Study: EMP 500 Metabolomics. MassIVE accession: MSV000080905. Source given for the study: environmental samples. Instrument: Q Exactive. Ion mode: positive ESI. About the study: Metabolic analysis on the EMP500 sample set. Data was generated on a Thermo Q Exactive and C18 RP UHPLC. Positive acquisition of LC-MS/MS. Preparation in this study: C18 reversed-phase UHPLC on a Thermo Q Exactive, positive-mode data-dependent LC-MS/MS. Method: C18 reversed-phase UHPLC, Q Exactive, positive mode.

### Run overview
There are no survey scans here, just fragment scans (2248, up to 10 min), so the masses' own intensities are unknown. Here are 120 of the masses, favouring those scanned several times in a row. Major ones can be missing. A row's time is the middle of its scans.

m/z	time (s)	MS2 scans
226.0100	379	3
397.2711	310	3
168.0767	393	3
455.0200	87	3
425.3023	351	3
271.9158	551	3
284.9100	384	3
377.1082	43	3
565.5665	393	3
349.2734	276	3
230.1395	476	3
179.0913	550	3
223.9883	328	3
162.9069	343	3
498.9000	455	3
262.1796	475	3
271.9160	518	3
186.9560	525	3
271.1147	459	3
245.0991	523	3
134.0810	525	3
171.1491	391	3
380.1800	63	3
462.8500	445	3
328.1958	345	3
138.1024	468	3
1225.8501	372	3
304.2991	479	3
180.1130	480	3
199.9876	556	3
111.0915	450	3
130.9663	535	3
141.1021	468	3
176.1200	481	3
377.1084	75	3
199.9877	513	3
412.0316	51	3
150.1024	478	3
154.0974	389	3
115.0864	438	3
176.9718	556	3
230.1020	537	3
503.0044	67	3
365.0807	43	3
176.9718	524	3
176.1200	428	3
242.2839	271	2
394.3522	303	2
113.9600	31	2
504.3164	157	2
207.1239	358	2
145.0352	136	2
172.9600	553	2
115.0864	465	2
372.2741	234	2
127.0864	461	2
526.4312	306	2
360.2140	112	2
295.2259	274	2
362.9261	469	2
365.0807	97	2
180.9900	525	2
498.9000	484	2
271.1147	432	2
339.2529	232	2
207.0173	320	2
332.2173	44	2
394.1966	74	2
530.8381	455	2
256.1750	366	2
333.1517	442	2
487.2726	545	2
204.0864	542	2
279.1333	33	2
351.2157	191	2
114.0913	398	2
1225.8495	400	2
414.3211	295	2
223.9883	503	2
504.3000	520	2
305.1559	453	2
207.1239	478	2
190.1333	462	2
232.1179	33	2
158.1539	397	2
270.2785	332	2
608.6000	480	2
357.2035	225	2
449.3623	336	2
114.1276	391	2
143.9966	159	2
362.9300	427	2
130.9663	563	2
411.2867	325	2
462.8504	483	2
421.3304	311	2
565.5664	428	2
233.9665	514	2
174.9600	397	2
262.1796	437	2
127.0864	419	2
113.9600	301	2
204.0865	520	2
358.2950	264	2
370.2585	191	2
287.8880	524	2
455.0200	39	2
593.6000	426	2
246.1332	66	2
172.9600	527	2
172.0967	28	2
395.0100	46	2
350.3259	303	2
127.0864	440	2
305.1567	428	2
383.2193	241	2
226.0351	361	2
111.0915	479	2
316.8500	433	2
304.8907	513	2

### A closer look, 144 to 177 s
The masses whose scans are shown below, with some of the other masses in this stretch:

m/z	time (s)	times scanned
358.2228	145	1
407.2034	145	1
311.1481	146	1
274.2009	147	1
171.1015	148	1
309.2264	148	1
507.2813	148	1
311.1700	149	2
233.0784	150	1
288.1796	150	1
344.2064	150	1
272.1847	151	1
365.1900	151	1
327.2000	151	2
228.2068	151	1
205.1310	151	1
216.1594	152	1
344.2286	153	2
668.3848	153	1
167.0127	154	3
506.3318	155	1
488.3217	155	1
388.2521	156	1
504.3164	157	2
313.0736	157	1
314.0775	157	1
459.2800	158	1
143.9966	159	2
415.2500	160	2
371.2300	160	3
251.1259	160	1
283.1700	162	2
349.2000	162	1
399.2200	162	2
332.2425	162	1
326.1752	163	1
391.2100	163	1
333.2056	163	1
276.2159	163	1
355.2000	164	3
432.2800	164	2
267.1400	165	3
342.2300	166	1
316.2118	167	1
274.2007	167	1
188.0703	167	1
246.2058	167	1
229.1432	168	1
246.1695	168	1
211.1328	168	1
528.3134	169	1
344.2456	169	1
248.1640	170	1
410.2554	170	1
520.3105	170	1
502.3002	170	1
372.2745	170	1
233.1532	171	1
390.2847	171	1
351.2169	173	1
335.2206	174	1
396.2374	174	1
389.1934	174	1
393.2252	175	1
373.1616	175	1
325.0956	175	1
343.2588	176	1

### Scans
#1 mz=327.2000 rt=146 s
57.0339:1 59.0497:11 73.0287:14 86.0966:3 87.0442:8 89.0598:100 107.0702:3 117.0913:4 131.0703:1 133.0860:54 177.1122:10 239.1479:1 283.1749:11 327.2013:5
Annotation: Ion formula C14H31O8+; adduct and structure open. Class: Organooxygen compounds.
Peak formulas, by exact mass:
- 327.2013 C14H31O8+ (precursor)
- 283.1749 C12H27O7+ (C2H4O lost)
- 177.1122 C8H17O4+
- 133.0860 C6H13O3+
- 89.0598 C4H9O2+
- 87.0442 C4H7O2+
- 73.0287 C3H5O2+
- 59.0497 C3H7O+

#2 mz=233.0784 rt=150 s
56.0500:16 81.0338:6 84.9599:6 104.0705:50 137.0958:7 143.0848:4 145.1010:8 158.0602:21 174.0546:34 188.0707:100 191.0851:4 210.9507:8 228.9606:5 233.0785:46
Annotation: Best ion formula, uncertain: C11H14NaO4+. A better scan would help confirm this. Some main peaks are unassigned, so the spectrum may be mixed.

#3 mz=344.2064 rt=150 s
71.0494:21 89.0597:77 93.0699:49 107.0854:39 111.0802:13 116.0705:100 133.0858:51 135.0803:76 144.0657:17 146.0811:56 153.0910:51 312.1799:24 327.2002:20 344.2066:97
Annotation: Best ion formula, uncertain: C17H30NO6+.
Peak formulas, by exact mass:
- 344.2066 C17H30NO6+ (precursor)
- 312.1799 C16H26NO5+ (CH4O lost)
- 153.0910 C9H13O2+
- 146.0811 C6H12NO3+
- 144.0657 C6H10NO3+
- 135.0803 C9H11O+
- 133.0858 C6H13O3+
- 116.0705 C5H10NO2+
- 111.0802 C7H11O+
- 107.0854 C8H11+
- 93.0699 C7H9+
- 89.0597 C4H9O2+
- 71.0494 C4H7O+

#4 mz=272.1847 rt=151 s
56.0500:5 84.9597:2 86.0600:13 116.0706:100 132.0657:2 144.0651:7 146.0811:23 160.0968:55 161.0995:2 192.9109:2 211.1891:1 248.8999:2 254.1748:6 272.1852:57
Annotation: Best ion formula, uncertain: C14H26NO4+.
Peak formulas, by exact mass:
- 272.1852 C14H26NO4+ (precursor)
- 254.1748 C14H24NO3+ (H2O lost)
- 160.0968 C7H14NO3+
- 146.0811 C6H12NO3+
- 144.0651 C6H10NO3+
- 116.0706 C5H10NO2+
- 86.0600 C4H8NO+
- 56.0500 C3H6N+

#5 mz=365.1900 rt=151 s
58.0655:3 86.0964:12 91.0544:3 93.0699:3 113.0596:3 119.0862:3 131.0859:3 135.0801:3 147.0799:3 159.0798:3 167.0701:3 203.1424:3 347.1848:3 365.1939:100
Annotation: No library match. No confident formula. Low-mass fragments fit 131.0859 C10H11+, 119.0862 C9H11+, 93.0699 C7H9+, 91.0544 C7H7+, 86.0964 C5H12N+, 58.0655 C3H8N+. Commonly read as 91.0544 (benzyl or tropylium), 86.0964 (leucine or isoleucine immonium), though other structures fit.

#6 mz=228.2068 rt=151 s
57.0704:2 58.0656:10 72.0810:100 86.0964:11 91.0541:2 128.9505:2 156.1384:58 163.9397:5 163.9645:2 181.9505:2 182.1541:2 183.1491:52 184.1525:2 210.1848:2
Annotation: Best ion formula, uncertain: C12H26N3O+.
Peak formulas, by exact mass:
- 183.1491 C10H19N2O+ (C2H7N lost)
- 156.1384 C9H18NO+ (C3H8N2 lost)
- 86.0964 C5H12N+
- 72.0810 C4H10N+
- 58.0656 C3H8N+

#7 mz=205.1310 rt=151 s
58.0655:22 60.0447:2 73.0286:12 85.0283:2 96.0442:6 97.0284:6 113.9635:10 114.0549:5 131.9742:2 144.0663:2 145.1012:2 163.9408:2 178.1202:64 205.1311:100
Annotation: Best ion formula, uncertain: C10H18N2NaO+.
Peak formulas, by exact mass:
- 205.1311 C10H18N2NaO+ (precursor)
- 178.1202 C9H17NNaO+ (HCN lost)
- 96.0442 C5H6NO+
- 58.0655 C3H8N+

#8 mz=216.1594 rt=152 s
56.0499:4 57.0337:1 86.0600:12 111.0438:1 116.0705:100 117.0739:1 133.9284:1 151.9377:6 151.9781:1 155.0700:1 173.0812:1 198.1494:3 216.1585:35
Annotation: Best ion formula, uncertain: C11H22NO3+.
Peak formulas, by exact mass:
- 216.1585 C11H22NO3+ (precursor)
- 116.0705 C5H10NO2+
- 86.0600 C4H8NO+

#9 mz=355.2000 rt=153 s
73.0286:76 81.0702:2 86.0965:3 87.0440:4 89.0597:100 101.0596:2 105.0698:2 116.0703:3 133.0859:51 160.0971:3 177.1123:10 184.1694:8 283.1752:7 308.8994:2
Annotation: Best ion formula, uncertain: C21H27N2O3+. A better scan would help confirm this.
Peak formulas, by exact mass:
- 184.1694 C11H22NO+
- 87.0440 C4H7O2+
- 73.0286 C3H5O2+

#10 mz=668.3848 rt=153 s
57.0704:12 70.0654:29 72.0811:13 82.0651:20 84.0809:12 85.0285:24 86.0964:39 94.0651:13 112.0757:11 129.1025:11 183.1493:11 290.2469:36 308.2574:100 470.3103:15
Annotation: Likely formula C31H57NO14 ([M+H]+, ion C31H58NO14+).
Peak formulas, by exact mass:
- 470.3103 C25H44NO7+
- 308.2574 C19H34NO2+
- 290.2469 C19H32NO+
- 112.0757 C6H10NO+
- 94.0651 C6H8N+
- 86.0964 C5H12N+
- 85.0285 C4H5O2+
- 84.0809 C5H10N+
- 82.0651 C5H8N+
- 72.0811 C4H10N+
- 70.0654 C4H8N+
- 57.0704 C4H9+

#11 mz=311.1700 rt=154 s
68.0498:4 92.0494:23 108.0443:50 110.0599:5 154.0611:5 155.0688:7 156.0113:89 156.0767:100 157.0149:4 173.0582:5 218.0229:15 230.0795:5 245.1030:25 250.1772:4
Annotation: Ion formula C13H27O8+; adduct and structure open. A better scan would help confirm this.

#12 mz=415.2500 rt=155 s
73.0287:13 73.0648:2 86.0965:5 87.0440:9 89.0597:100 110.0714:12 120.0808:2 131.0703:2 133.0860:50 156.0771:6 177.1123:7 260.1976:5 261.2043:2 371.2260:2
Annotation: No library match. No confident formula. Low-mass fragments fit 89.0597 C4H9O2+, 87.0440 C4H7O2+, 86.0965 C5H12N+, 73.0287 C3H5O2+. Commonly read as 89.0597 (polyethylene glycol unit), though other structures fit.

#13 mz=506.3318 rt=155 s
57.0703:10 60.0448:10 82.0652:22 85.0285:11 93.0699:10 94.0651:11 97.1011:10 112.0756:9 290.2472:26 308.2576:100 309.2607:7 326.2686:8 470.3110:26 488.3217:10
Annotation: Likely formula C25H47NO9 ([M+H]+, ion C25H48NO9+).
Peak formulas, by exact mass:
- 488.3217 C25H46NO8+ (H2O lost)
- 470.3110 C25H44NO7+ (2 H2O lost)
- 326.2686 C19H36NO3+
- 308.2576 C19H34NO2+
- 112.0756 C6H10NO+
- 97.1011 C7H13+
- 94.0651 C6H8N+
- 93.0699 C7H9+
- 85.0285 C4H5O2+
- 82.0652 C5H8N+
- 60.0448 C2H6NO+
- 57.0703 C4H9+

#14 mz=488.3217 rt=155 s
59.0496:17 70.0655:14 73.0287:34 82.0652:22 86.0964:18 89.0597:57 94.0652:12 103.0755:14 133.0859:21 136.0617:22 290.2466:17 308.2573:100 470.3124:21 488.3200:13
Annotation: Comes out with scan 13, and the two masses fit one molecule, C25H47NO9, as [M+H]+ there and [M+H-H2O]+ here. The ion is then C25H46NO8+.
Peak formulas, by exact mass:
- 488.3200 C25H46NO8+ (precursor)
- 470.3124 C25H44NO7+ (H2O lost)
- 308.2573 C19H34NO2+
- 290.2466 C19H32NO+
- 133.0859 C6H13O3+
- 103.0755 C5H11O2+
- 94.0652 C6H8N+
- 89.0597 C4H9O2+
- 86.0964 C5H12N+
- 82.0652 C5H8N+
- 73.0287 C3H5O2+
- 70.0655 C4H8N+
- 59.0496 C3H7O+

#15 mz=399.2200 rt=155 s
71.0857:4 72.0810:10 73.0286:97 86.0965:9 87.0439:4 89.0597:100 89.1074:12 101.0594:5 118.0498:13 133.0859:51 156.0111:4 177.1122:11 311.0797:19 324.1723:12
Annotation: Likely formula C17H34O10 ([M+H]+, ion C17H35O10+).
Peak formulas, by exact mass:
- 177.1122 C8H17O4+
- 133.0859 C6H13O3+
- 101.0594 C5H9O2+
- 89.0597 C4H9O2+
- 73.0286 C3H5O2+
- 71.0857 C5H11+
Chance of each structure for C17H34O10 [M+H]+:
- O=COCCOCCOCCOCCOCCOCCOCCOCCO (in silico) 17%
- O=C(O)CCOCCOCCOCCOCCOCCOCCOCCO 15%
- other 68%

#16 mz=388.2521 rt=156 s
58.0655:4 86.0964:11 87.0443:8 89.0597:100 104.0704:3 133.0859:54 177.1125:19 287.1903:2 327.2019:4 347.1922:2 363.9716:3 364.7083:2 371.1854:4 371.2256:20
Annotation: [M+NH4]+ of C16H34O9, probably Octaethylene glycol, OCCOCCOCCOCCOCCOCCOCCOCCO. Class: Organooxygen compounds.
Peak formulas, by exact mass:
- 371.2256 C16H35O9+ (NH3 lost)
- 177.1125 C8H17O4+ (piece *CCOCCOCCOCCO)
- 133.0859 C6H13O3+ (piece *CCOCCOCCO)
- 89.0597 C4H9O2+ (piece *CCOCCO)
- 87.0443 C4H7O2+
Chance of each structure for C16H34O9 [M+NH4]+:
- Octaethylene glycol, OCCOCCOCCOCCOCCOCCOCCOCCO 89%
- other 11%

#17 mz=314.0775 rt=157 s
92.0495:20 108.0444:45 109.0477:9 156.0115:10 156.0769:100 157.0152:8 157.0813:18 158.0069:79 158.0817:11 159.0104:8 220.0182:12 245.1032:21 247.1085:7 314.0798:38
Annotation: Best ion formula, uncertain: C18H13NNaO3+. This ion alone may not settle the call.

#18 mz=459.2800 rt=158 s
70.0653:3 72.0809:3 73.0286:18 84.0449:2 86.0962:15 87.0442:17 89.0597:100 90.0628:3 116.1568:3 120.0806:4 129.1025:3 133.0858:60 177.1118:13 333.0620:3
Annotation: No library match. Ranked ion formulas (unconfirmed): C21H39N4O7+ 0.14. Low-mass fragments fit 89.0597 C4H9O2+, 87.0442 C4H7O2+, 86.0962 C5H12N+, 73.0286 C3H5O2+. Commonly read as 89.0597 (polyethylene glycol unit), 86.0962 (leucine or isoleucine immonium), though other structures fit.

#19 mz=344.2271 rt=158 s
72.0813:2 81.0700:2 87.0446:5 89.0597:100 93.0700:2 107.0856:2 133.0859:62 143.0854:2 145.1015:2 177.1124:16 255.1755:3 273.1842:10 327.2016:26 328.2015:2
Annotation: C14H30O8, seen as [M+NH4]+; assigned to heptaethylene glycol, OCCOCCOCCOCCOCCOCCOCCO. Class: Organooxygen compounds.
Peak formulas, by exact mass:
- 327.2016 C14H31O8+ (NH3 lost)
- 177.1124 C8H17O4+ (piece *CCOCCOCCOCCO)
- 133.0859 C6H13O3+ (piece *CCOCCOCCO)
- 89.0597 C4H9O2+ (piece *CCOCCO)
- 87.0446 C4H7O2+
Chance of each structure for C14H30O8 [M+NH4]+:
- heptaethylene glycol, OCCOCCOCCOCCOCCOCCOCCO 94%
- other 6%

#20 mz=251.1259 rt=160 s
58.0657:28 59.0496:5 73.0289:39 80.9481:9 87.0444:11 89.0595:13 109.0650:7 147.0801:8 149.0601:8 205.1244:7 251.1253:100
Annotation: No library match. No confident formula. Low-mass fragments fit 109.0650 C7H9O+, 89.0595 C4H9O2+, 87.0444 C4H7O2+, 73.0289 C3H5O2+, 59.0496 C3H7O+, 58.0657 C3H8N+. Commonly read as 89.0595 (polyethylene glycol unit), though other structures fit.

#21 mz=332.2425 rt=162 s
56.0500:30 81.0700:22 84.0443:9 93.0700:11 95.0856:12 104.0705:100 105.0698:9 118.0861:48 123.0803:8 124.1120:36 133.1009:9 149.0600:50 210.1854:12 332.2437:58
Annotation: Best ion formula, uncertain: C17H34NO5+.
Peak formulas, by exact mass:
- 332.2437 C17H34NO5+ (precursor)
- 210.1854 C13H24NO+
- 149.0600 C9H9O2+
- 133.1009 C10H13+
- 124.1120 C8H14N+
- 123.0803 C8H11O+
- 118.0861 C5H12NO2+
- 105.0698 C8H9+
- 104.0705 C4H10NO2+
- 95.0856 C7H11+
- 93.0700 C7H9+
- 84.0443 C4H6NO+
- 81.0700 C6H9+
- 56.0500 C3H6N+

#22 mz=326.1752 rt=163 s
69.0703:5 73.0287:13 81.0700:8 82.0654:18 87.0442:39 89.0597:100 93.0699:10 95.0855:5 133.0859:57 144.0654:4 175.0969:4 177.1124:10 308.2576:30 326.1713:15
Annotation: Best ion formula, uncertain: C20H24NO3+. A better scan would help confirm this.
Peak formulas, by exact mass:
- 326.1713 C20H24NO3+ (precursor)
- 144.0654 C6H10NO3+
- 95.0855 C7H11+
- 93.0699 C7H9+
- 87.0442 C4H7O2+
- 82.0654 C5H8N+
- 81.0700 C6H9+
- 73.0287 C3H5O2+
- 69.0703 C5H9+

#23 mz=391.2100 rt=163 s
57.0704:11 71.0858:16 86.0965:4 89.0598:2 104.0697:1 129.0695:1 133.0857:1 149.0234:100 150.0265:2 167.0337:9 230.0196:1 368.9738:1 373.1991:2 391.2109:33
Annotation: Best ion formula, uncertain: C20H32NaO6+. A better scan would help confirm this.
Peak formulas, by exact mass:
- 391.2109 C20H32NaO6+ (precursor)
- 167.0337 C8H7O4+
- 149.0234 C8H5O3+
- 71.0858 C5H11+
- 57.0704 C4H9+

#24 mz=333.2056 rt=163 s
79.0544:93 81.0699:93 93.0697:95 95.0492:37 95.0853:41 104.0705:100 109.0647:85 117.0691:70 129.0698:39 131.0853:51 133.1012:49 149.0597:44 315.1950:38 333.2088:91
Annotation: Likely formula C20H28O4 ([M+H]+, ion C20H29O4+).
Peak formulas, by exact mass:
- 333.2088 C20H29O4+ (precursor)
- 315.1950 C20H27O3+ (H2O lost)
- 149.0597 C9H9O2+
- 133.1012 C10H13+
- 131.0853 C10H11+
- 129.0698 C10H9+
- 117.0691 C9H9+
- 109.0647 C7H9O+
- 95.0853 C7H11+
- 95.0492 C6H7O+
- 93.0697 C7H9+
- 81.0699 C6H9+
- 79.0544 C6H7+
Chance of each structure for C20H28O4 [M+H]+:
- CC1CC(O)C2(C)C(C(=O)O)=CCCC2C1(C)CCc1ccoc1 8%
- other 92%

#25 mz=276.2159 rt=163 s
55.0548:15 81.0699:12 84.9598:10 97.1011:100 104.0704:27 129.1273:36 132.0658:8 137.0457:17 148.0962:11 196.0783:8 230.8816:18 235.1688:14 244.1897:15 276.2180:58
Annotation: Ion formula C14H30NO4+; adduct and structure open.
Peak formulas, by exact mass:
- 276.2180 C14H30NO4+ (precursor)
- 244.1897 C13H26NO3+ (CH4O lost)
- 148.0962 C6H14NO3+
- 132.0658 C5H10NO3+
- 129.1273 C8H17O+
- 104.0704 C4H10NO2+
- 97.1011 C7H13+
- 81.0699 C6H9+
- 55.0548 C4H7+

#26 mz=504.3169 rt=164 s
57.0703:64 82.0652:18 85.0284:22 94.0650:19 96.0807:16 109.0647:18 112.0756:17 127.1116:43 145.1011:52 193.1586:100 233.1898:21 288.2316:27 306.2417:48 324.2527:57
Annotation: Likely formula C25H45NO9 ([M+H]+, ion C25H46NO9+).
Peak formulas, by exact mass:
- 324.2527 C19H34NO3+
- 306.2417 C19H32NO2+
- 233.1898 C16H25O+
- 193.1586 C13H21O+
- 145.1011 C11H13+
- 127.1116 C8H15O+
- 112.0756 C6H10NO+
- 109.0647 C7H9O+
- 96.0807 C6H10N+
- 94.0650 C6H8N+
- 85.0284 C4H5O2+
- 82.0652 C5H8N+
- 57.0703 C4H9+

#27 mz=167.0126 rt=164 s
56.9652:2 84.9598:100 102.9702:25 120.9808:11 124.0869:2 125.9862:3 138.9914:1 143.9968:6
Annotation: Reads as inorganic or metal-containing ion.

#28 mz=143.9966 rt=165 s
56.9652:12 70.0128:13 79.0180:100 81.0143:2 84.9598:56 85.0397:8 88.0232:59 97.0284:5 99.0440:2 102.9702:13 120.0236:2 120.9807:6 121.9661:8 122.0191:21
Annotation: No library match. No confident formula. Low-mass fragments fit 79.0180 C5H3O+.

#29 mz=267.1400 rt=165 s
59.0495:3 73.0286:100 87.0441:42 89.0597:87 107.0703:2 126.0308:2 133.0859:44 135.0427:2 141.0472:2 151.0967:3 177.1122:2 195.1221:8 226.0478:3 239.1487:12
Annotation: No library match. No confident formula. Low-mass fragments fit 89.0597 C4H9O2+, 87.0441 C4H7O2+, 73.0286 C3H5O2+. Commonly read as 89.0597 (polyethylene glycol unit), though other structures fit.

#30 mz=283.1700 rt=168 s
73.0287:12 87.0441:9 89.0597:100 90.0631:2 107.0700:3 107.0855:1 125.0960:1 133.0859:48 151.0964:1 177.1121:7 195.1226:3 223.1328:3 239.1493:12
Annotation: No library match. No confident formula. Low-mass fragments fit 89.0597 C4H9O2+, 87.0441 C4H7O2+, 73.0287 C3H5O2+. Commonly read as 89.0597 (polyethylene glycol unit), though other structures fit.

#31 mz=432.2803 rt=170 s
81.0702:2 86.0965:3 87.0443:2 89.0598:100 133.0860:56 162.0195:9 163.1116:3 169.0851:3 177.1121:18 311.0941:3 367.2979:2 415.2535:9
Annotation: [M+NH4]+ of C18H38O10, probably Nonaethylene glycol, OCCOCCOCCOCCOCCOCCOCCOCCOCCO. Class: Organooxygen compounds.
Peak formulas, by exact mass:
- 415.2535 C18H39O10+ (NH3 lost)
- 177.1121 C8H17O4+ (piece *CCOCCOCCOCCO)
- 133.0860 C6H13O3+ (piece *CCOCCOCCO)
- 89.0598 C4H9O2+ (piece *CCOCCO)
Chance of each structure for C18H38O10 [M+NH4]+:
- Nonaethylene glycol, OCCOCCOCCOCCOCCOCCOCCOCCOCCO 87%
- other 13%

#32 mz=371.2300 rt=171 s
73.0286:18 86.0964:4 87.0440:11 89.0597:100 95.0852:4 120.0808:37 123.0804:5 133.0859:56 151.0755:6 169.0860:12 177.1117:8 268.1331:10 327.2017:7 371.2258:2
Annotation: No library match. No confident formula. Low-mass fragments fit 120.0808 C8H10N+, 89.0597 C4H9O2+, 87.0440 C4H7O2+, 73.0286 C3H5O2+. Commonly read as 120.0808 (phenylalanine immonium), 89.0597 (polyethylene glycol unit), though other structures fit.

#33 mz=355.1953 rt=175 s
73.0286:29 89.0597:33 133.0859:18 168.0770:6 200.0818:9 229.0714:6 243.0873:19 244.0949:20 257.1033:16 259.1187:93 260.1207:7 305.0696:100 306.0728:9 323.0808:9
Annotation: Ion formula C15H31O9+; adduct and structure open. Class: Carboxylic acids and derivatives.
Peak formulas, by exact mass:
- 259.1187 C12H19O6+
- 257.1033 C12H17O6+
- 133.0859 C6H13O3+
- 89.0597 C4H9O2+
- 73.0286 C3H5O2+

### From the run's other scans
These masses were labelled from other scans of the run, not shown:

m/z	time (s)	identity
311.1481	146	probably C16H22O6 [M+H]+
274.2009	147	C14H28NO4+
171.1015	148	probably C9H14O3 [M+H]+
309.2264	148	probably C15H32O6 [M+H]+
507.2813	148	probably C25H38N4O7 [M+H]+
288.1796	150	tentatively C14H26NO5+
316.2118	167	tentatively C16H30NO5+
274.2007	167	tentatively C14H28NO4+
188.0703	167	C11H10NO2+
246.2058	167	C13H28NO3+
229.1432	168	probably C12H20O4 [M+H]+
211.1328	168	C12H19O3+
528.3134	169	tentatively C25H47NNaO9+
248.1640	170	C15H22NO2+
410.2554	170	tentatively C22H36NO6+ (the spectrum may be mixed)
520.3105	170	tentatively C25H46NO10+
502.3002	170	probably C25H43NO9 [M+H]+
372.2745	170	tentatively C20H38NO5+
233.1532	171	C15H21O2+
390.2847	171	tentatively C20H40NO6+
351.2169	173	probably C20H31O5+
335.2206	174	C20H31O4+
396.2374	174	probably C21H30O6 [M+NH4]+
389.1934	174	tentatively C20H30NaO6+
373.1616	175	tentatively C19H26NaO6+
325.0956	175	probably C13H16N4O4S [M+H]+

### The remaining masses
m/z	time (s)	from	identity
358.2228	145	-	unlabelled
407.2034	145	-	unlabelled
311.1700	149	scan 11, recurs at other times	probably C13H27O8+ (perhaps background, or a peak's tail)
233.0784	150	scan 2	tentatively C11H14NaO4+ (the spectrum may be mixed)
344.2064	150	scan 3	tentatively C17H30NO6+
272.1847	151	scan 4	tentatively C14H26NO4+
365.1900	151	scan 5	unlabelled
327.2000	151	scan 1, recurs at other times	C14H31O8+ (perhaps background, or a peak's tail)
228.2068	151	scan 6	tentatively C12H26N3O+
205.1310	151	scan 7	tentatively C10H18N2NaO+
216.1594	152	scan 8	tentatively C11H22NO3+
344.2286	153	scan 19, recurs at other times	heptaethylene glycol, C14H30O8 [M+NH4]+, usually a lab contaminant (perhaps background, or a peak's tail)
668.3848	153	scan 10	probably C31H57NO14 [M+H]+
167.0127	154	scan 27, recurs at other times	probably an inorganic or metal-containing ion (perhaps background, or a peak's tail)
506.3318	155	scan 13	probably C25H47NO9 [M+H]+
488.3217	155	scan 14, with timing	probably [M+H-H2O]+ of the molecule that gives 506.3318 (C25H47NO9)
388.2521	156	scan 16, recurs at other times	likely Octaethylene glycol, C16H34O9 [M+NH4]+, usually a lab contaminant (perhaps background, or a peak's tail)
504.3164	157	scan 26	probably C25H45NO9 [M+H]+
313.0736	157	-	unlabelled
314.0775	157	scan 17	tentatively C18H13NNaO3+
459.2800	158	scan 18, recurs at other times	unlabelled (perhaps background, or a peak's tail)
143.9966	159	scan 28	unlabelled
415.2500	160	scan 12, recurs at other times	unlabelled (perhaps background, or a peak's tail)
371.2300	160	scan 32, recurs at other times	unlabelled (perhaps background, or a peak's tail)
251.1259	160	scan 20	unlabelled
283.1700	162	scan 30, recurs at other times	unlabelled (perhaps background, or a peak's tail)
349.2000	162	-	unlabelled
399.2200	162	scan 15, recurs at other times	probably C17H34O10 [M+H]+ (perhaps background, or a peak's tail)
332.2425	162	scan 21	tentatively C17H34NO5+
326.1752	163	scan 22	tentatively C20H24NO3+
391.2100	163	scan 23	tentatively C20H32NaO6+
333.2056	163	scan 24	probably C20H28O4 [M+H]+
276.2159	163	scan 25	C14H30NO4+
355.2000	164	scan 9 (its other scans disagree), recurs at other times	tentatively C21H27N2O3+ (perhaps background, or a peak's tail)
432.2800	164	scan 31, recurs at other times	likely Nonaethylene glycol, C18H38O10 [M+NH4]+, usually a lab contaminant (perhaps background, or a peak's tail)
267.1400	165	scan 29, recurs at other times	unlabelled (perhaps background, or a peak's tail)
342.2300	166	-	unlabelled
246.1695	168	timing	probably [M+NH4]+ of the molecule that gives 229.1432 (C12H20O4)
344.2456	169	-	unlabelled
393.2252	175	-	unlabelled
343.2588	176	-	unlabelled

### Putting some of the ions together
- At 155 s, 2 masses probably come from one molecule, C25H47NO9: 506.3318 [M+H]+ and 488.3217 [M+H-H2O]+.
- At 168 s, 2 masses probably come from one molecule, C12H20O4: 229.1432 [M+H]+ and 246.1695 [M+NH4]+.